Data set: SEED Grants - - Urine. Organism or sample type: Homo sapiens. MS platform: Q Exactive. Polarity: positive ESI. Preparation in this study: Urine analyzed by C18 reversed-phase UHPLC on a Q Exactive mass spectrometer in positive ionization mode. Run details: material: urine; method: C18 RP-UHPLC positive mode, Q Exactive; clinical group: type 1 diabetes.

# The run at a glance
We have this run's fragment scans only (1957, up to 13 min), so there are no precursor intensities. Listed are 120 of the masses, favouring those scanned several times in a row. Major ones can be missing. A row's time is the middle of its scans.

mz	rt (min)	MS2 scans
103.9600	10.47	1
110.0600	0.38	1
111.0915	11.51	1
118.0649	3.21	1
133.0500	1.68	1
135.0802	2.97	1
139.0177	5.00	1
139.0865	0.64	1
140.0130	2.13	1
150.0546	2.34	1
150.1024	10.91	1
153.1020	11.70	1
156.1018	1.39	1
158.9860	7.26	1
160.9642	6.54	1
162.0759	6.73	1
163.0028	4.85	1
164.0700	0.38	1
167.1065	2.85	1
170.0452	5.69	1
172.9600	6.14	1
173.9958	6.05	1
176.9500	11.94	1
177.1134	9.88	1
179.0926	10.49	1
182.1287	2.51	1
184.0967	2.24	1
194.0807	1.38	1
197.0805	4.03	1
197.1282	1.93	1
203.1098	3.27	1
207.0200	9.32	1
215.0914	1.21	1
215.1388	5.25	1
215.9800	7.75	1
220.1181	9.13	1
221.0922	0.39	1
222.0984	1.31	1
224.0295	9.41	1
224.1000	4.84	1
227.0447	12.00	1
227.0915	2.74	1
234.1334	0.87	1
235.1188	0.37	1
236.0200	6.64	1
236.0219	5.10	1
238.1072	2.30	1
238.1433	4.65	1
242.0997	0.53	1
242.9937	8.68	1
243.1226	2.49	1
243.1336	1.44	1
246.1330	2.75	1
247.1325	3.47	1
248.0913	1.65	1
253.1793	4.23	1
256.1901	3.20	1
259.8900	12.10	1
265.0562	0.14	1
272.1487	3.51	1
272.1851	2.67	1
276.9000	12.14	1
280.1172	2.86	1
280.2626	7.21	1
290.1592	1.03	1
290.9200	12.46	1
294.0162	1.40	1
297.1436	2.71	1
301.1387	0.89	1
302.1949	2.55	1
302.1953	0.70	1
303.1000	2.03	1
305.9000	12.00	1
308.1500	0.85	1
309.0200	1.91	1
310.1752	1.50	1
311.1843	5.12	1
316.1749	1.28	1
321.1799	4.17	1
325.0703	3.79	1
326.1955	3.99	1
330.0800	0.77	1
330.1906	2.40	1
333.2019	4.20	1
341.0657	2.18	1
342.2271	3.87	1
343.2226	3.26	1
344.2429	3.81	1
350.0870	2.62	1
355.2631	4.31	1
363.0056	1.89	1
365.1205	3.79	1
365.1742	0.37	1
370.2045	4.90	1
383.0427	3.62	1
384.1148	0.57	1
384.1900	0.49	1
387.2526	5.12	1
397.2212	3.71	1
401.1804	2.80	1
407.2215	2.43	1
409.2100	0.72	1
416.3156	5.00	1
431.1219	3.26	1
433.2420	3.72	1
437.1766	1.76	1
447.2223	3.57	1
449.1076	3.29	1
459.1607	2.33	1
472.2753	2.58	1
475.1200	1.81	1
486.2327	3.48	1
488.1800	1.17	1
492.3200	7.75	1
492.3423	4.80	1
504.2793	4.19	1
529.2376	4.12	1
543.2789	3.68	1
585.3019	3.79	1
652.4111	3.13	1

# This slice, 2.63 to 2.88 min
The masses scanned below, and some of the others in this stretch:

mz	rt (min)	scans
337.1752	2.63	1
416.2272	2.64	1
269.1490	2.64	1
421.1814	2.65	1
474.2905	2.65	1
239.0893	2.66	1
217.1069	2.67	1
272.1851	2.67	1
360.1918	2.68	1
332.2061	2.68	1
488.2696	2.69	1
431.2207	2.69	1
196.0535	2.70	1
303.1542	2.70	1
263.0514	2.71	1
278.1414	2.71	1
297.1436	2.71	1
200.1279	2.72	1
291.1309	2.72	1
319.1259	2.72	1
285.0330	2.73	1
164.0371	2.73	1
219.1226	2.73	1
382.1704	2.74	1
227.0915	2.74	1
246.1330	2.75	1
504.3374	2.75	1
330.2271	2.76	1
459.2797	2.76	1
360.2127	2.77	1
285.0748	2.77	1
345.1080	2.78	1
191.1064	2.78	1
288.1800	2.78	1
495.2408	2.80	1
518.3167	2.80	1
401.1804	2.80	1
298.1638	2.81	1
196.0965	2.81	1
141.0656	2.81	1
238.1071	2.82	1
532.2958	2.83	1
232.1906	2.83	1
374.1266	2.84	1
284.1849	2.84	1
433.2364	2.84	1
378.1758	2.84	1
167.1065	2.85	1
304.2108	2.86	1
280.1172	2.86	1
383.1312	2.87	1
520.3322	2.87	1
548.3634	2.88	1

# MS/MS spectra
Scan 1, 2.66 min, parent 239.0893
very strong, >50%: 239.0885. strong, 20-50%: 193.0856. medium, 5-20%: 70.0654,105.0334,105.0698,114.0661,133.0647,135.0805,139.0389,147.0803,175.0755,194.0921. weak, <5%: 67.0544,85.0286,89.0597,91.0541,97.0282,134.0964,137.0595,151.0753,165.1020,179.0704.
Fragments with one fitting formula: 134.0964 C9H12N+, 114.0661 C4H8N3O+, 91.0541 C7H7+, 89.0597 C4H9O2+, 85.0286 C4H5O2+, 70.0654 C4H8N+, 67.0544 C5H7+. Often a marker: 70.0654 (proline immonium); isomers are possible. Ranked ion formulas (unconfirmed): C6H16N4O4P+, score 0.22.

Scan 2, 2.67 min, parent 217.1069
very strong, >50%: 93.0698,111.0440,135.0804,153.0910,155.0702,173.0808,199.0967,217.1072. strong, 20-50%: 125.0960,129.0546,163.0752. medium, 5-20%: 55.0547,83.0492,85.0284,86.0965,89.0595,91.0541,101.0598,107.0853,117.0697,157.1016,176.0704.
Ion formula C10H17O5+; adduct and structure open. Estimated probability 0.97.
Annotated peaks:
217.1072 precursor
199.0967 C10H15O4+ (loss of H2O)
173.0808 C8H13O4+ (loss of C2H4O)
163.0752 C10H11O2+ (loss of 3 H2O)
155.0702 C8H11O3+ (loss of C2H6O2)
153.0910 C9H13O2+ (loss of CH2O2 + H2O)
135.0804 C9H11O+
129.0546 C6H9O3+ (loss of C4H8O2)
125.0960 C8H13O+ (loss of C2H4O4)
117.0697 C9H9+
111.0440 C6H7O2+
107.0853 C8H11+
101.0598 C5H9O2+
93.0698 C7H9+
91.0541 C7H7+
89.0595 C4H9O2+
85.0284 C4H5O2+
83.0492 C5H7O+
55.0547 C4H7+

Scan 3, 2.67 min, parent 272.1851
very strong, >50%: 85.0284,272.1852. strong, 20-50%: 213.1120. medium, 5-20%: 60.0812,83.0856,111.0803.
Level 3: CAR 7:1 | C14H25NO4 | [M+H]+.
Annotated peaks:
272.1852 precursor
213.1120 C11H17O4+ (loss of C3H9N)
111.0803 C7H11O+
85.0284 C4H5O2+
83.0856 C6H11+
60.0812 C3H10N+

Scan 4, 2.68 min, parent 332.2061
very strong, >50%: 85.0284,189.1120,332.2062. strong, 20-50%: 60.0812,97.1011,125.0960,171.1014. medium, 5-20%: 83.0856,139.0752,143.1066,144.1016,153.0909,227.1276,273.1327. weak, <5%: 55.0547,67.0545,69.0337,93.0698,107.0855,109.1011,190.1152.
[M+H]+ of CAR 9:1;O2, C16H29NO6 (rule-based lipid annotation).
Annotated peaks:
332.2062 precursor
273.1327 C13H21O6+ (loss of C3H9N)
227.1276 C12H19O4+
189.1120 C9H17O4+
171.1014 C9H15O3+
153.0909 C9H13O2+
144.1016 C7H14NO2+
143.1066 C8H15O2+
139.0752 C8H11O2+
125.0960 C8H13O+
109.1011 C8H13+
107.0855 C8H11+
97.1011 C7H13+
93.0698 C7H9+
85.0284 C4H5O2+
83.0856 C6H11+
69.0337 C4H5O+
67.0545 C5H7+
60.0812 C3H10N+
55.0547 C4H7+

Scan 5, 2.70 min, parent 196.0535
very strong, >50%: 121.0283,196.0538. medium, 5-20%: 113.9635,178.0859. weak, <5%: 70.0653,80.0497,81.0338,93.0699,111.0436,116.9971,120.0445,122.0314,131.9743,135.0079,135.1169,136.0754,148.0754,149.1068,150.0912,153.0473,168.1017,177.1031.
Fragments with one fitting formula: 93.0699 C7H9+, 81.0338 C5H5O+, 80.0497 C5H6N+, 70.0653 C4H8N+.

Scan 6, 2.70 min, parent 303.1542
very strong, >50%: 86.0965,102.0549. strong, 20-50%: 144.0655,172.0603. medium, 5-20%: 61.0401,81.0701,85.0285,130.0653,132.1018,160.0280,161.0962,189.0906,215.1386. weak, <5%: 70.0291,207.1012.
Likely formula C13H22N2O6 ([M+H]+, ion C13H23N2O6+). Estimated probability 0.89. Likely class: Carboxylic acids and derivatives.
Annotated peaks:
215.1386 C10H19N2O3+ (loss of C3H4O3)
207.1012 C12H15O3+
189.0906 C12H13O2+
172.0603 C7H10NO4+
161.0962 C11H13O+
144.0655 C6H10NO3+
132.1018 C6H14NO2+
130.0653 C9H8N+
102.0549 C4H8NO2+
86.0965 C5H12N+
85.0285 C4H5O2+
81.0701 C6H9+
70.0291 C3H4NO+

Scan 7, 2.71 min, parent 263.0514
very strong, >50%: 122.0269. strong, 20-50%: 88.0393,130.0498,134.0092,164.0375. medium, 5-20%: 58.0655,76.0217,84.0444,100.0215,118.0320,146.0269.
Tentatively N-Acetyl-S-(N-allylthiocarbamoyl)-cysteine, C=CCNC(=S)SCC(NC(C)=O)C(=O)O (C9H14N2O3S2, [M+H]+). Estimated probability 0.65. Likely class: Carboxylic acids and derivatives. A better scan would help confirm this.
Ranked candidates for C9H14N2O3S2 [M+H]+:
N-Acetyl-S-(N-allylthiocarbamoyl)-cysteine, C=CCNC(=S)SCC(NC(C)=O)C(=O)O, p=65%
something else, p=35%
Annotated peaks:
164.0375 C5H10NO3S+ (loss of C4H5NS)
146.0269 C5H8NO2S+
134.0092 C4H8NS2+
130.0498 C5H8NO3+
122.0269 C3H8NO2S+
118.0320 C4H8NOS+
100.0215 C4H6NS+
88.0393 C3H6NO2+
84.0444 C4H6NO+
76.0217 C2H6NS+
58.0655 C3H8N+

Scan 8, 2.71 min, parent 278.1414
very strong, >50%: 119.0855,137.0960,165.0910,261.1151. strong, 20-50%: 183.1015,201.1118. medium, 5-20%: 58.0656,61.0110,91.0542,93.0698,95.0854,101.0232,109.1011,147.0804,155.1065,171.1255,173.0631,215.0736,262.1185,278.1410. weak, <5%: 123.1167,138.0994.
Ion formula C12H24NO4S+; adduct and structure open. Estimated probability 0.99.
Annotated peaks:
278.1410 precursor
261.1151 C12H21O4S+ (loss of NH3)
215.0736 C10H15O3S+
201.1118 C10H17O4+ (loss of C2H7NS)
183.1015 C10H15O3+
173.0631 C8H13O2S+
165.0910 C10H13O2+
155.1065 C9H15O2+
147.0804 C10H11O+
137.0960 C9H13O+
123.1167 C9H15+
119.0855 C9H11+
109.1011 C8H13+
101.0232 C4H5O3+
95.0854 C7H11+
93.0698 C7H9+
91.0542 C7H7+
61.0110 C2H5S+

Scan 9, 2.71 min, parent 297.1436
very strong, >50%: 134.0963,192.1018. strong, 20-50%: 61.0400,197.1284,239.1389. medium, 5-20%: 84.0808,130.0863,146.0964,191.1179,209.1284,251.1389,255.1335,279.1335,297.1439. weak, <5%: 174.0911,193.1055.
Likely formula C14H20N2O5 ([M+H]+, ion C14H21N2O5+). Estimated probability 0.99. Likely class: Carboxylic acids and derivatives.
Ranked candidates for C14H20N2O5 [M+H]+:
CC(=O)NC(CCCCn1cccc1C(=O)CO)C(=O)O (in silico), p=11%
CC(=O)NC(CCCCn1c(C=O)ccc1CO)C(=O)O (in silico), p=3%
something else, p=86%
Annotated peaks:
297.1439 precursor
279.1335 C14H19N2O4+ (loss of H2O)
255.1335 C12H19N2O4+ (loss of C2H2O)
251.1389 C13H19N2O3+ (loss of CH2O2)
239.1389 C12H19N2O3+ (loss of C2H2O2)
209.1284 C11H17N2O2+ (loss of C3H4O3)
197.1284 C10H17N2O2+
192.1018 C11H14NO2+
191.1179 C11H15N2O+
174.0911 C11H12NO+
146.0964 C10H12N+
134.0963 C9H12N+
130.0863 C6H12NO2+
84.0808 C5H10N+

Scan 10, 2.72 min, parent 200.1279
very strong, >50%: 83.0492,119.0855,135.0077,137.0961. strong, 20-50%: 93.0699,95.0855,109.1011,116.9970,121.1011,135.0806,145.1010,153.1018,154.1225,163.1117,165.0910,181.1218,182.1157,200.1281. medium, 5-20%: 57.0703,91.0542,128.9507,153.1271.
Ion formula C10H18NO3+; adduct and structure open. Estimated probability 1.00.
Annotated peaks:
200.1281 precursor
165.0910 C10H13O2+ (loss of H2O + NH3)
154.1225 C9H16NO+ (loss of CH2O2)
137.0961 C9H13O+ (loss of CH5NO2)
135.0806 C9H11O+
121.1011 C9H13+ (loss of CH5NO3)
119.0855 C9H11+
109.1011 C8H13+ (loss of C2H5NO3)
95.0855 C7H11+
93.0699 C7H9+
91.0542 C7H7+
83.0492 C5H7O+
57.0703 C4H9+

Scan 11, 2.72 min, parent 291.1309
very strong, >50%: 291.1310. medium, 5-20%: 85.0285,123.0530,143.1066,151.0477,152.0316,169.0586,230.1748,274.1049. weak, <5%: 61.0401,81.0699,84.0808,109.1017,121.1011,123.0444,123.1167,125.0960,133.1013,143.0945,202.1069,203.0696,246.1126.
Likely formula C13H20N2O4 ([M+Na]+, ion C13H20N2NaO4+). Estimated probability 0.91. Likely class: Carboxylic acids and derivatives.
Annotated peaks:
291.1310 precursor
274.1049 C13H17NNaO4+ (loss of NH3)
203.0696 C12H11O3+
202.1069 C9H16NO4+ (loss of C4H4NNa)
169.0586 C5H10N2NaO3+
152.0316 C5H7NNaO3+
151.0477 C5H8N2NaO2+
143.1066 C8H15O2+
133.1013 C10H13+
125.0960 C8H13O+
123.1167 C9H15+
123.0530 C4H8N2NaO+
123.0444 C7H7O2+
121.1011 C9H13+
109.1017 C8H13+
85.0285 C4H5O2+
84.0808 C5H10N+
81.0699 C6H9+

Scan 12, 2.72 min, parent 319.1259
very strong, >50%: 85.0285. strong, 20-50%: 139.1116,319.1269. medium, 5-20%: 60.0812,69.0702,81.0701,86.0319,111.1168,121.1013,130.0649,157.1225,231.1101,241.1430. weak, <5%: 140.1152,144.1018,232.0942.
Comes out with scan 9, and together they fit one molecule, C14H20N2O5, as [M+H]+ there and [M+Na]+ here. That would make the ion C14H20N2NaO5+.
Annotated peaks:
319.1269 precursor
232.0942 C11H15NNaO3+ (loss of C3H5NO2)
231.1101 C11H16N2NaO2+ (loss of C3H4O3)
157.1225 C9H17O2+
144.1018 C7H14NO2+
139.1116 C9H15O+
130.0649 C9H8N+
121.1013 C9H13+
111.1168 C8H15+
85.0285 C4H5O2+
81.0701 C6H9+
69.0702 C5H9+
60.0812 C3H10N+

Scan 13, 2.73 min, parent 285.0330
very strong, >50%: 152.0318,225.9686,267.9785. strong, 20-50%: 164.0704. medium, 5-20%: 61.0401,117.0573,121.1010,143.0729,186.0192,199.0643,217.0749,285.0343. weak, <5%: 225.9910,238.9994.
Appears at about the same time as scan 7, and together they fit one molecule, C9H14N2O3S2, as [M+H]+ there and [M+Na]+ here. That would make the ion C9H14N2NaO3S2+.

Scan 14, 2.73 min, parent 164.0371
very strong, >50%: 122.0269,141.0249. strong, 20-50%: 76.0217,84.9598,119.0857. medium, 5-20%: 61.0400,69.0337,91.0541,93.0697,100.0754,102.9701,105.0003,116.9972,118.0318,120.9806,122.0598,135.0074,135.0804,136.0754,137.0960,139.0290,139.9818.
Likely formula C5H9NO3S ([M+H]+, ion C5H10NO3S+).

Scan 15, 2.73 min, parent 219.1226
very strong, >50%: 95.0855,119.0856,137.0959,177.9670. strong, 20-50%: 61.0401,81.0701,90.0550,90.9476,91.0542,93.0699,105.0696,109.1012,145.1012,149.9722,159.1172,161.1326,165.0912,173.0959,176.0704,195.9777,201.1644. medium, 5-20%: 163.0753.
Ion formula C10H19O5+; adduct and structure open. A better scan would help confirm this. Much of the strong signal is not assigned to this ion.

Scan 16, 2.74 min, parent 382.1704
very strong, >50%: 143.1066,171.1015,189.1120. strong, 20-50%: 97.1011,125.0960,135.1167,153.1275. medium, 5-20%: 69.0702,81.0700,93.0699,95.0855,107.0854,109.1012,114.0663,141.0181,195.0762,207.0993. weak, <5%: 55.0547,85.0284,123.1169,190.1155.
Likely formula C15H24O10 ([M+NH4]+, ion C15H28NO10+). Estimated probability 0.95.
Annotated peaks:
189.1120 C9H17O4+
171.1015 C9H15O3+
153.1275 C10H17O+
143.1066 C8H15O2+
141.0181 C6H5O4+
135.1167 C10H15+
125.0960 C8H13O+
123.1169 C9H15+
109.1012 C8H13+
107.0854 C8H11+
97.1011 C7H13+
95.0855 C7H11+
93.0699 C7H9+
85.0284 C4H5O2+
81.0700 C6H9+
69.0702 C5H9+
55.0547 C4H7+

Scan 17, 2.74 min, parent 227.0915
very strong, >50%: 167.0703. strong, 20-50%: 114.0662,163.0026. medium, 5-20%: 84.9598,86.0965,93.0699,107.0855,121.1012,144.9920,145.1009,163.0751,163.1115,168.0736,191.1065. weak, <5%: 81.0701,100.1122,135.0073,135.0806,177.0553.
Ion formula C11H15O5+; adduct and structure open. Estimated probability 0.98.
Annotated peaks:
177.0553 C10H9O3+
167.0703 C9H11O3+ (loss of C2H4O2)
163.0751 C10H11O2+ (loss of CH2O2 + H2O)
135.0806 C9H11O+ (loss of C2H4O4)
121.1012 C9H13+
107.0855 C8H11+
93.0699 C7H9+
81.0701 C6H9+

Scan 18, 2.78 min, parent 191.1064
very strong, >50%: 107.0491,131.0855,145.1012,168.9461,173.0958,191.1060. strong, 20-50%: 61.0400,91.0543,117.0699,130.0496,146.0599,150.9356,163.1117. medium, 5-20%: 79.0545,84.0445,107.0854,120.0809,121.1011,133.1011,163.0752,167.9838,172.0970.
Precursor loses H2O to 173.0958, CO to 163.1117, CH2O2 to 145.1012, C2H4O2 to 131.0855. Fragments with one fitting formula: 163.1117 C11H15O+, 145.1012 C11H13+, 133.1011 C10H13+, 131.0855 C10H11+, 121.1011 C9H13+, 120.0809 C8H10N+, 117.0699 C9H9+, 107.0854 C8H11+, 107.0491 C7H7O+, 91.0543 C7H7+, 79.0545 C6H7+. Often a marker: 91.0543 (benzyl or tropylium); isomers are possible.

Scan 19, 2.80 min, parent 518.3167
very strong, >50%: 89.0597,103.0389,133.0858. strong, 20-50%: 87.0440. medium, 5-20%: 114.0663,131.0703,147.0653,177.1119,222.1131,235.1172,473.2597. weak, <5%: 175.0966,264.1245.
Likely formula C22H44O12 ([M+NH4]+, ion C22H48NO12+). Estimated probability 0.93. Likely class: Carboxylic acids and derivatives.
Ranked candidates for C22H44O12 [M+NH4]+:
CCOC(=O)COCCOCCOCCOCCOCCOCCOCCOCCOCCO (in silico), p=20%
COC(=O)CCOCCOCCOCCOCCOCCOCCOCCOCCOCCO, p=3%
something else, p=77%
Annotated peaks:
473.2597 C20H41O12+ (loss of C2H7N)
235.1172 C10H19O6+
222.1131 C12H16NO3+
177.1119 C8H17O4+
175.0966 C8H15O4+
147.0653 C6H11O4+
133.0858 C6H13O3+
131.0703 C6H11O3+
103.0389 C4H7O3+
89.0597 C4H9O2+
87.0440 C4H7O2+

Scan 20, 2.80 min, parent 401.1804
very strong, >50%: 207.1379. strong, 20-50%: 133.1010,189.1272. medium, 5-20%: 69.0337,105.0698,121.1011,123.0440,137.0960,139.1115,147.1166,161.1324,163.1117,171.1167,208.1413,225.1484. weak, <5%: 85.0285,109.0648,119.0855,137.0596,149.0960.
Likely formula C19H28O9 ([M+H]+, ion C19H29O9+). Estimated probability 0.94.
Annotated peaks:
225.1484 C13H21O3+
207.1379 C13H19O2+
189.1272 C13H17O+
171.1167 C13H15+
163.1117 C11H15O+
161.1324 C12H17+
149.0960 C10H13O+
147.1166 C11H15+
139.1115 C9H15O+
137.0960 C9H13O+
137.0596 C8H9O2+
133.1010 C10H13+
123.0440 C7H7O2+
121.1011 C9H13+
119.0855 C9H11+
109.0648 C7H9O+
105.0698 C8H9+
85.0285 C4H5O2+
69.0337 C4H5O+

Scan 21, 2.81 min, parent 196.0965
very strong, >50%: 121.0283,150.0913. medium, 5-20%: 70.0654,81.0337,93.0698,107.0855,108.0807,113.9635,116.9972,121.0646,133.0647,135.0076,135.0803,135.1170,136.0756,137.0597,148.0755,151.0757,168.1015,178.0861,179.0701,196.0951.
Ion formula C10H14NO3+; adduct and structure open. May be an in-source fragment. Estimated probability 1.00.
Annotated peaks:
196.0951 precursor
179.0701 C10H11O3+ (loss of NH3)
178.0861 C10H12NO2+ (loss of H2O)
168.1015 C9H14NO2+ (loss of CO)
151.0757 C9H11O2+ (loss of CH3NO)
150.0913 C9H12NO+ (loss of CH2O2)
148.0755 C9H10NO+ (loss of CH4O2)
137.0597 C8H9O2+ (loss of C2H5NO)
136.0756 C8H10NO+ (loss of C2H4O2)
135.0803 C9H11O+ (loss of CH3NO2)
133.0647 C9H9O+ (loss of CH5NO2)
121.0646 C8H9O+ (loss of C2H5NO2)
121.0283 C7H5O2+ (loss of C3H9NO)
108.0807 C7H10N+ (loss of C3H4O3)
107.0855 C8H11+ (loss of C2H3NO3)
93.0698 C7H9+
81.0337 C5H5O+
70.0654 C4H8N+

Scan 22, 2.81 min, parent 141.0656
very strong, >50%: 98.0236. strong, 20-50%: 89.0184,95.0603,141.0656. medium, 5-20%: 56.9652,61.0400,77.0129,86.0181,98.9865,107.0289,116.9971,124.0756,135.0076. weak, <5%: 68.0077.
Likely formula C6H8N2O2 ([M+H]+, ion C6H9N2O2+). Estimated probability 0.73.
Annotated peaks:
141.0656 precursor
98.0236 C4H4NO2+ (loss of C2H5N)
95.0603 C5H7N2+ (loss of CH2O2)
77.0129 C4HN2+

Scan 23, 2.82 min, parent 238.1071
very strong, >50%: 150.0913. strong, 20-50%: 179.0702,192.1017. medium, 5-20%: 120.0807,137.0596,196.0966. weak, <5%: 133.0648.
Putatively N-Acetyl-O-methyltyrosine (C12H15NO4, [M+H]+): COc1ccc(CC(NC(C)=O)C(=O)O)cc1. Compound class: Organic acids and derivatives / Carboxylic acids and derivatives.
Annotated peaks:
196.0966 C10H14NO3+ (loss of C2H2O)
192.1017 C11H14NO2+ (loss of CH2O2)
179.0702 C10H11O3+ (*C(Cc1ccc(OC)cc1)C(=O)O)
150.0913 C9H12NO+ (loss of C3H4O3)
137.0596 C8H9O2+
133.0648 C9H9O+

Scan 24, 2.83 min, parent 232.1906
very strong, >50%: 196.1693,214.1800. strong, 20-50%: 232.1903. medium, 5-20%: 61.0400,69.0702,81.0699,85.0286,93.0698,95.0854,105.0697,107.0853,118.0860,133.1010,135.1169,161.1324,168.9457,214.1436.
Likely formula C12H25NO3 ([M+H]+, ion C12H26NO3+). Estimated probability 0.80.
Annotated peaks:
232.1903 precursor
214.1800 C12H24NO2+ (loss of H2O)
196.1693 C12H22NO+ (loss of 2 H2O)
161.1324 C12H17+
135.1169 C10H15+
133.1010 C10H13+
118.0860 C5H12NO2+
107.0853 C8H11+
105.0697 C8H9+
95.0854 C7H11+
93.0698 C7H9+
85.0286 C4H5O2+
81.0699 C6H9+
69.0702 C5H9+

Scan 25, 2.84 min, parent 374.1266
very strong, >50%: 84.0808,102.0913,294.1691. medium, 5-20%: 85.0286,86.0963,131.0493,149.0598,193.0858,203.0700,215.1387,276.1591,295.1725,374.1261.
Likely formula C16H23NO7S ([M+H]+, ion C16H24NO7S+). Estimated probability 0.94.
Ranked candidates for C16H23NO7S [M+H]+:
O=C(CCCCc1ccc(O)c(OS(=O)(=O)O)c1)N1CCC(O)CC1, p=46%
O=C(CCCCc1ccc(O)c(OS(=O)(=O)O)c1)N1CCCC(O)C1 (in silico), p=3%
something else, p=51%
Annotated peaks:
374.1261 precursor
294.1691 C16H24NO4+ (loss of SO3)
276.1591 C16H22NO3+ (loss of H2O4S)
203.0700 C12H11O3+
193.0858 C11H13O3+
149.0598 C9H9O2+
131.0493 C9H7O+
102.0913 C5H12NO+
86.0963 C5H12N+
85.0286 C4H5O2+
84.0808 C5H10N+

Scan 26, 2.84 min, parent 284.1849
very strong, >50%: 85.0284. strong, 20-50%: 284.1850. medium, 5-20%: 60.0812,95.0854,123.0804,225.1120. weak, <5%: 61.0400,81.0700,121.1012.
[M+H]+ of CAR 8:2, C15H25NO4 (rule-based lipid annotation).
Annotated peaks:
284.1850 precursor
225.1120 C12H17O4+ (loss of C3H9N)
123.0804 C8H11O+
121.1012 C9H13+
95.0854 C7H11+
85.0284 C4H5O2+
81.0700 C6H9+
60.0812 C3H10N+

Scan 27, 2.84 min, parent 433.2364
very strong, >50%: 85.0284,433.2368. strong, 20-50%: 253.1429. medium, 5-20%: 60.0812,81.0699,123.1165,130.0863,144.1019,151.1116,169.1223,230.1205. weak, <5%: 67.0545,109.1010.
Likely formula C20H36N2O6S ([M+H]+, ion C20H37N2O6S+). Estimated probability 0.92.
Ranked candidates for C20H36N2O6S [M+H]+:
CCCCCC=CC(CC(=O)OC(CC(=O)[O-])C[N+](C)(C)C)SCC(N)C(=O)O (in silico), p=14%
CCCCCC=CC(CC(=O)OC(CCC(=O)[O-])[N+](C)(C)C)SCC(N)C(=O)O (in silico), p=3%
something else, p=83%
Annotated peaks:
433.2368 precursor
253.1429 C14H21O4+
230.1205 C11H20NO2S+
169.1223 C10H17O2+
151.1116 C10H15O+
144.1019 C7H14NO2+
130.0863 C6H12NO2+
123.1165 C9H15+
109.1010 C8H13+
85.0284 C4H5O2+
81.0699 C6H9+
67.0545 C5H7+
60.0812 C3H10N+

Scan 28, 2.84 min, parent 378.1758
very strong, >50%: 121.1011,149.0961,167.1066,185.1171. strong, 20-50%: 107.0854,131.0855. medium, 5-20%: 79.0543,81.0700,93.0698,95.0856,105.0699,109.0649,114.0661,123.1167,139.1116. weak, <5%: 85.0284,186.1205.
Likely formula C16H24O9 ([M+NH4]+, ion C16H28NO9+). Estimated probability 0.99.
Annotated peaks:
185.1171 C10H17O3+
167.1066 C10H15O2+
149.0961 C10H13O+
139.1116 C9H15O+
131.0855 C10H11+
123.1167 C9H15+
121.1011 C9H13+
109.0649 C7H9O+
107.0854 C8H11+
105.0699 C8H9+
95.0856 C7H11+
93.0698 C7H9+
85.0284 C4H5O2+
81.0700 C6H9+
79.0543 C6H7+

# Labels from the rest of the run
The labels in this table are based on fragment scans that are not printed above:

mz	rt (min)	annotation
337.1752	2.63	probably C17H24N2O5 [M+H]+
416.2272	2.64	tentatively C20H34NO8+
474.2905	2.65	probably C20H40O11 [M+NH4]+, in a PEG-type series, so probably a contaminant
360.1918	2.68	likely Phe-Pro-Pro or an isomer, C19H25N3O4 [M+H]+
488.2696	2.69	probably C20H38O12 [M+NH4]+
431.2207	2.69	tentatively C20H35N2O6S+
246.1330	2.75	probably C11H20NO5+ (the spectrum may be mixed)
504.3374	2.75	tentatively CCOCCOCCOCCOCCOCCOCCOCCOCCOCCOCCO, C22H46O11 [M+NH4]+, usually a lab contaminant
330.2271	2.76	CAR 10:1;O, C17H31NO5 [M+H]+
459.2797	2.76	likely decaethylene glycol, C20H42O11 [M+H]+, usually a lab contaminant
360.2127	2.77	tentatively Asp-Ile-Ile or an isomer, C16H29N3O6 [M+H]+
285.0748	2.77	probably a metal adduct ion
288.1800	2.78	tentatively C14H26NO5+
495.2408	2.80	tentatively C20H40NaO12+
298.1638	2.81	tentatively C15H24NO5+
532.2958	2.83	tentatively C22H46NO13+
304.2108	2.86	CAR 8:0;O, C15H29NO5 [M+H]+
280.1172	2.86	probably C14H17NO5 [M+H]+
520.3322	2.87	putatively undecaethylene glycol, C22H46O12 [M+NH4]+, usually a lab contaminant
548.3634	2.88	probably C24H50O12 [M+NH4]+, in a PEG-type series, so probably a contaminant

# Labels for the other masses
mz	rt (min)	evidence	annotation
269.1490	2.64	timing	probably [M+H]+ of the molecule that gives 291.1309 (C13H20N2O4)
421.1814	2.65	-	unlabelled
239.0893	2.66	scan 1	unlabelled
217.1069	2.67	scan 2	C10H17O5+
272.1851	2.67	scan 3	CAR 7:1, C14H25NO4 [M+H]+
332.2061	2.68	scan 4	CAR 9:1;O2, C16H29NO6 [M+H]+
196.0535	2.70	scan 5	unlabelled
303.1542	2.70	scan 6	probably C13H22N2O6 [M+H]+
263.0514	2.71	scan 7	tentatively N-Acetyl-S-(N-allylthiocarbamoyl)-cysteine, C9H14N2O3S2 [M+H]+
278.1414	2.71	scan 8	C12H24NO4S+
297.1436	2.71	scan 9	probably C14H20N2O5 [M+H]+
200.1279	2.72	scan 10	C10H18NO3+
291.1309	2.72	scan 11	probably C13H20N2O4 [M+Na]+
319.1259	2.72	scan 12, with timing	probably [M+Na]+ of the molecule that gives 297.1436 (C14H20N2O5)
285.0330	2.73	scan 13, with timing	probably [M+Na]+ of the molecule that gives 263.0514 (tentatively N-Acetyl-S-(N-allylthiocarbamoyl)-cysteine)
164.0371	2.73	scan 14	probably C5H9NO3S [M+H]+
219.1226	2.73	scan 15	probably C10H19O5+ (the spectrum may be mixed)
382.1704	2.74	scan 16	probably C15H24O10 [M+NH4]+
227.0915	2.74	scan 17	C11H15O5+
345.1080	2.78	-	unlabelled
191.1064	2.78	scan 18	unlabelled
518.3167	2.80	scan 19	probably C22H44O12 [M+NH4]+, in a PEG-type series, so probably a contaminant
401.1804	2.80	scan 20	probably C19H28O9 [M+H]+
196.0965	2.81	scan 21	C10H14NO3+
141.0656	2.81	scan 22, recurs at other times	probably C6H8N2O2 [M+H]+ (perhaps background, or a peak's tail)
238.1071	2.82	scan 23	putatively N-Acetyl-O-methyltyrosine, C12H15NO4 [M+H]+
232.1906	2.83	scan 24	probably C12H25NO3 [M+H]+
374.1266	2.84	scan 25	probably C16H23NO7S [M+H]+
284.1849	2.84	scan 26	CAR 8:2, C15H25NO4 [M+H]+
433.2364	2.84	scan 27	probably C20H36N2O6S [M+H]+
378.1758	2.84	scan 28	probably C16H24O9 [M+NH4]+
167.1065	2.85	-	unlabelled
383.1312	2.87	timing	probably [M+Na]+ of the molecule that gives 378.1758 (C16H24O9)

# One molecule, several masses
- At 2.71 min, 2 masses probably come from one molecule, tentatively N-Acetyl-S-(N-allylthiocarbamoyl)-cysteine (C9H14N2O3S2): 263.0514 [M+H]+ and 285.0330 [M+Na]+.
- At 2.71 min, 2 masses probably come from one molecule, C14H20N2O5: 297.1436 [M+H]+ and 319.1259 [M+Na]+.
- At 2.72 min, 2 masses probably come from one molecule, C13H20N2O4: 291.1309 [M+Na]+ and 269.1490 [M+H]+.
- At 2.84 min, 2 masses probably come from one molecule, C16H24O9: 378.1758 [M+NH4]+ and 383.1312 [M+Na]+.